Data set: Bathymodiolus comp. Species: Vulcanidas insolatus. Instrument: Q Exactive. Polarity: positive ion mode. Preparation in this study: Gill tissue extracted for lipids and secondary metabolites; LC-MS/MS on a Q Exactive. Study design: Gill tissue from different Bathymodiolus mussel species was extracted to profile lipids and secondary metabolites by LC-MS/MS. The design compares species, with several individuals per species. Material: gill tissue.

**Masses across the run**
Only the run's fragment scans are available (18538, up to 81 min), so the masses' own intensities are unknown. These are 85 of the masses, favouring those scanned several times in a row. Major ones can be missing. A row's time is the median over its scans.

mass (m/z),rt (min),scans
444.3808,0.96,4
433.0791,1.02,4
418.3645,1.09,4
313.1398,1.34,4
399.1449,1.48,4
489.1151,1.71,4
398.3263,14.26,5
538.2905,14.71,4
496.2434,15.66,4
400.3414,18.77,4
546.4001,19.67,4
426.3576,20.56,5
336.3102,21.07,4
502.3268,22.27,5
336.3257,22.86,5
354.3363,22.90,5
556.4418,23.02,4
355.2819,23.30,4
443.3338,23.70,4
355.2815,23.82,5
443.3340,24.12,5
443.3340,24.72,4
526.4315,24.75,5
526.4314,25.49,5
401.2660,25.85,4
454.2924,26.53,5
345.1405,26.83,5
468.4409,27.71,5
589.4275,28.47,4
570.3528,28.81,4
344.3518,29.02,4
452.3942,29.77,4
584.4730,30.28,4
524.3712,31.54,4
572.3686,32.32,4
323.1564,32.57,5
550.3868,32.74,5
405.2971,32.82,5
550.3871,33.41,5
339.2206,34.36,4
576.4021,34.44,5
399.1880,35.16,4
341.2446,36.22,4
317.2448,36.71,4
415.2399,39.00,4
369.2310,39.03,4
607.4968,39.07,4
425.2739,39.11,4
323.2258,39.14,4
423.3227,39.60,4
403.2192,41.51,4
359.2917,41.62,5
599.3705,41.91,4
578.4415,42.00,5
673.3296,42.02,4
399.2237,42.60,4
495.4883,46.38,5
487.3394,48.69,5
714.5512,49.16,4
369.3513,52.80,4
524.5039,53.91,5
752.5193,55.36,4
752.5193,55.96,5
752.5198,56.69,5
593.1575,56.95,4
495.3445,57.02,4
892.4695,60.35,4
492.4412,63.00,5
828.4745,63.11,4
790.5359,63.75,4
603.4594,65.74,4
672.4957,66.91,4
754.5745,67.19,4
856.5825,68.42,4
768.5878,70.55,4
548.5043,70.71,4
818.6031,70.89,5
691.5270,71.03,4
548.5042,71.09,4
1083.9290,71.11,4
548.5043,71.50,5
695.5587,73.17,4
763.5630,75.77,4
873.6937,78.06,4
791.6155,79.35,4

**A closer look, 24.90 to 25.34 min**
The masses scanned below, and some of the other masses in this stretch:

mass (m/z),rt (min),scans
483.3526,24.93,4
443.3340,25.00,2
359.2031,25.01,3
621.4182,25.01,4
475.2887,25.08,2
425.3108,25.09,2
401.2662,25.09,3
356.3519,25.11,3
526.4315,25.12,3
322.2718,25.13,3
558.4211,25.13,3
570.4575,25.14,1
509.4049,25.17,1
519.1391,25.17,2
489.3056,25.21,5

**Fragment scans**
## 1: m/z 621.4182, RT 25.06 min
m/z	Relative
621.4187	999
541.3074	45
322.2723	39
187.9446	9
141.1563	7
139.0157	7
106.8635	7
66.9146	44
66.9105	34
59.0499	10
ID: Composition C30H62NaO11+; not identified further. Another ion of the same compound would help confirm this.

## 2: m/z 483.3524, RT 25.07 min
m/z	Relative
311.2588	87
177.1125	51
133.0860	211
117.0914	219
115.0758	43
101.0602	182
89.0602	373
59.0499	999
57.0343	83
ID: [M+H]+ of C24H50O9; probably PPG (8), CC(O)COC(C)COC(C)COC(C)COC(C)COC(C)COC(C)COC(C)CO or a near isomer. Likely class: Organooxygen compounds.
Annotated peaks:
  177.1125 C8H17O4+
  133.0860 C6H13O3+
  117.0914 C6H13O2+
  115.0758 C6H11O2+
  101.0602 C5H9O2+
  89.0602 C4H9O2+
  59.0499 C3H7O+
  57.0343 C3H5O+
Possible structures for C24H50O9 [M+H]+ (probability):
  0.25 PPG (8), CC(O)COC(C)COC(C)COC(C)COC(C)COC(C)COC(C)COC(C)CO
  0.12 CC(O)COC(C)COC(C)COC(C)COCC(C)OCC(C)OCC(C)OCC(C)O
  0.63 none of these

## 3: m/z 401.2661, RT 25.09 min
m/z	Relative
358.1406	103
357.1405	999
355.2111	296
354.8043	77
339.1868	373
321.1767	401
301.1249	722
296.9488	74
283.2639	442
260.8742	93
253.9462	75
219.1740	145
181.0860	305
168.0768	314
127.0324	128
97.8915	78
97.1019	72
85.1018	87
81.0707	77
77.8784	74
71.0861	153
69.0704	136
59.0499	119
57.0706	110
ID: Composition C23H38NaO4+; not identified further. Another ion of the same compound would help confirm this.

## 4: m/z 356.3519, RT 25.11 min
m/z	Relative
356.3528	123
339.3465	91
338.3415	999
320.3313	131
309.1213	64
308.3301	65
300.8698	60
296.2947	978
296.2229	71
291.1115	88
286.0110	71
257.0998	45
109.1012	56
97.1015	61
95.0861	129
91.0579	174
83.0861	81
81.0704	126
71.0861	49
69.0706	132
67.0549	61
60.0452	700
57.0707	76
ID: C22H46NO2+; most likely C22H45NO2 as [M+H]+. No structure assigned.

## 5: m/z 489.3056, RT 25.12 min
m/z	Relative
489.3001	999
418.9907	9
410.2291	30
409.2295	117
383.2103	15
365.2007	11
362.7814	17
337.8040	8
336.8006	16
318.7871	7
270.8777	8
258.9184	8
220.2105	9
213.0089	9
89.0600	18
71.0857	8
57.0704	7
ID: Low-mass fragments fit 89.0600 C4H9O2+, 71.0857 C5H11+, 57.0704 C4H9+. No confident formula. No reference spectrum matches.

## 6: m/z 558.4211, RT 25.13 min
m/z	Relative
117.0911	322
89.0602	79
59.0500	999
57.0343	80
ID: [M+NH4]+ of C27H56O10; best candidate, uncertain: PPG (9), CC(O)COC(C)COC(C)COC(C)COC(C)COC(C)COC(C)COC(C)COC(C)CO. Likely class: Organooxygen compounds.
Annotated peaks:
  117.0911 C6H13O2+
  89.0602 C4H9O2+
  59.0500 C3H7O+
  57.0343 C3H5O+
Possible structures for C27H56O10 [M+NH4]+ (probability):
  0.58 PPG (9), CC(O)COC(C)COC(C)COC(C)COC(C)COC(C)COC(C)COC(C)COC(C)CO
  0.42 none of these

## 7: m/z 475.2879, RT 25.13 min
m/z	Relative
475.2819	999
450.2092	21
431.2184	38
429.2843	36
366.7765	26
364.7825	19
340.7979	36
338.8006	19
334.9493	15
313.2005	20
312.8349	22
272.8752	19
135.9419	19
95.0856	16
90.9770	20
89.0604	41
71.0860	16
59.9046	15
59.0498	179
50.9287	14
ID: Neutral losses: CH2O2 to 429.2843. Low-mass fragments fit 95.0856 C7H11+, 89.0604 C4H9O2+, 71.0860 C5H11+, 59.0498 C3H7O+. Tentative formulas, best first: C28H43O4S+, score 0.37. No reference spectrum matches.

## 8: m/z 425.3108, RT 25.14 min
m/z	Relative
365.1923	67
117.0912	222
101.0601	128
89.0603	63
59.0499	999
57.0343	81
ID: Likely PPG (7), CC(O)COC(C)COC(C)COC(C)COC(C)COC(C)COC(C)CO (C21H44O8, [M+H]+). Likely class: Organooxygen compounds.
Annotated peaks:
  117.0912 C6H13O2+
  101.0601 C5H9O2+
  89.0603 C4H9O2+ from *COC(C)CO
  59.0499 C3H7O+
  57.0343 C3H5O+
Possible structures for C21H44O8 [M+H]+ (probability):
  0.72 PPG (7), CC(O)COC(C)COC(C)COC(C)COC(C)COC(C)COC(C)CO
  0.28 none of these

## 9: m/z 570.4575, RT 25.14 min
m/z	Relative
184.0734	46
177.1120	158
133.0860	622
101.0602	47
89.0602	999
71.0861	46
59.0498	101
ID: Ion formula probably C29H64NO9+.
Annotated peaks:
  177.1120 C8H17O4+
  133.0860 C6H13O3+
  101.0602 C5H9O2+
  89.0602 C4H9O2+
  71.0861 C5H11+
  59.0498 C3H7O+
Possible structures for C29H60O9 [M+NH4]+ (probability):
  0.13 CCCCCCCCCCCCCOCCOCCOCCOCCOCCOCCOCCOCCO
  0.04 CCCCCCCCCCCCOCC(C)OCCOCCOCCOCCOCCOCCOCCO
  0.83 none of these

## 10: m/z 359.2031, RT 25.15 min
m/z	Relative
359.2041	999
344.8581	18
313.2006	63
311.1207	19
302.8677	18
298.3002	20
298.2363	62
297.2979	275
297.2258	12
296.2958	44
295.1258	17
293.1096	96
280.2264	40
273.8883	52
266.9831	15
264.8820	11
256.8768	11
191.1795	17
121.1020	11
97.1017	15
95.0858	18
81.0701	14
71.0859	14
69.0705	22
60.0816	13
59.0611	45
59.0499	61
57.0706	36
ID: Low-mass fragments fit 97.1017 C7H13+, 95.0858 C7H11+, 81.0701 C6H9+, 71.0859 C5H11+, 69.0705 C5H9+, 59.0611 C2H7N2+. No confident formula. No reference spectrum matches.

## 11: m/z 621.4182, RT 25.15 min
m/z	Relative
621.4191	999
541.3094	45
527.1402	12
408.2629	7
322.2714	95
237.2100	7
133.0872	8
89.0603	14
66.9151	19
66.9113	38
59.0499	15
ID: Composition C30H62NaO11+; not identified further. Another ion of the same compound would help confirm this.

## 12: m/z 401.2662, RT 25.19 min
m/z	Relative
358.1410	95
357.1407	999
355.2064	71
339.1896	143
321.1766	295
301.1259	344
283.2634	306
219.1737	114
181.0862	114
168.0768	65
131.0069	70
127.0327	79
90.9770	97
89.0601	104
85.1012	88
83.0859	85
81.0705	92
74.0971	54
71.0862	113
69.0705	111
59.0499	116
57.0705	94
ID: Composition C23H38NaO4+; not identified further. Another ion of the same compound would help confirm this.

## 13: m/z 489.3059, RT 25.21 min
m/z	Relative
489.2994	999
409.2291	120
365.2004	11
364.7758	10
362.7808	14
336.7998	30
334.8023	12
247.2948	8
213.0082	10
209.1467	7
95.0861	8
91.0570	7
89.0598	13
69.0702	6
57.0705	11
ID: Low-mass fragments fit 95.0861 C7H11+, 89.0598 C4H9O2+, 69.0702 C5H9+, 57.0705 C4H9+. No confident formula. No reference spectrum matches.

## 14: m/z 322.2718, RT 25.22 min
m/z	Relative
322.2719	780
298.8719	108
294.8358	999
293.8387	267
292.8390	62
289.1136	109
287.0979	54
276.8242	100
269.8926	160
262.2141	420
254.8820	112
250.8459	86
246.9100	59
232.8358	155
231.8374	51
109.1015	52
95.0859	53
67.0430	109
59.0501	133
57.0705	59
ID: Low-mass fragments fit 109.1015 C8H13+, 95.0859 C7H11+, 57.0705 C4H9+. No confident formula. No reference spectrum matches.

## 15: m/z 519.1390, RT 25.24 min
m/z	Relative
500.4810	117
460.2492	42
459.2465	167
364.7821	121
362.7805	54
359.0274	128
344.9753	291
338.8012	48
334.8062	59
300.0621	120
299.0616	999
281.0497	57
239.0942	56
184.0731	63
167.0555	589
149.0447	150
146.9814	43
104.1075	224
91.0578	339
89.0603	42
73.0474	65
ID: Reads as siloxane background ion.

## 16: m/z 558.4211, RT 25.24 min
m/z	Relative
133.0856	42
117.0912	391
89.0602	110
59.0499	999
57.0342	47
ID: [M+NH4]+ of C27H56O10; best candidate, uncertain: PPG (9), CC(O)COC(C)COC(C)COC(C)COC(C)COC(C)COC(C)COC(C)COC(C)CO. Likely class: Organooxygen compounds.
Annotated peaks:
  133.0856 C6H13O3+
  117.0912 C6H13O2+
  89.0602 C4H9O2+
  59.0499 C3H7O+
  57.0342 C3H5O+
Possible structures for C27H56O10 [M+NH4]+ (probability):
  0.57 PPG (9), CC(O)COC(C)COC(C)COC(C)COC(C)COC(C)COC(C)COC(C)COC(C)CO
  0.43 none of these

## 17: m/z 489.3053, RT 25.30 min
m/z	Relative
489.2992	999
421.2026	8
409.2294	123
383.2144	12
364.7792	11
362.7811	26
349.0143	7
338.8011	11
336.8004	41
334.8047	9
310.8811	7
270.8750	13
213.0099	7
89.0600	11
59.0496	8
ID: Low-mass fragments fit 89.0600 C4H9O2+, 59.0496 C3H7O+. No confident formula. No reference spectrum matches.

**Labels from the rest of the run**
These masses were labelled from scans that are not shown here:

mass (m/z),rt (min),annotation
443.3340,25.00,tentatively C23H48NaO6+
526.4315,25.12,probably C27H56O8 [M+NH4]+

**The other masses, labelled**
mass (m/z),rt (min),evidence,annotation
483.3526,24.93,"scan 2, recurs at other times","likely PPG (8) or an isomer, C24H50O9 [M+H]+, usually a lab contaminant (perhaps background, or a peak's tail)"
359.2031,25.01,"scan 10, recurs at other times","unknown (perhaps background, or a peak's tail)"
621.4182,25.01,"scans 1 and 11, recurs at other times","probably C30H62NaO11+ (perhaps background, or a peak's tail)"
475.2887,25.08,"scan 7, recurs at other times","unknown (perhaps background, or a peak's tail)"
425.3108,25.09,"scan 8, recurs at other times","likely PPG (7), C21H44O8 [M+H]+, usually a lab contaminant (perhaps background, or a peak's tail)"
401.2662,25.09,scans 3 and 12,probably C23H38NaO4+
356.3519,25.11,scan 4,probably C22H45NO2 [M+H]+
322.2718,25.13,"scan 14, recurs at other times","unknown (perhaps background, or a peak's tail)"
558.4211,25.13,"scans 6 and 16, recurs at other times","tentatively PPG (9), C27H56O10 [M+NH4]+, usually a lab contaminant (perhaps background, or a peak's tail)"
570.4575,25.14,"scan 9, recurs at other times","tentatively C29H64NO9+ (perhaps background, or a peak's tail)"
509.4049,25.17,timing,probably [M+H]+ of the molecule that gives 526.4315 (C27H56O8)
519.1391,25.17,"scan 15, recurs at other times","probably a siloxane background ion (perhaps background, or a peak's tail)"
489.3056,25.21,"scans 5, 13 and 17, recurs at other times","unknown (perhaps background, or a peak's tail)"

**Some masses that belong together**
- At 25.12 min, 2 masses probably come from one molecule, C27H56O8: 526.4315 [M+NH4]+ and 509.4049 [M+H]+.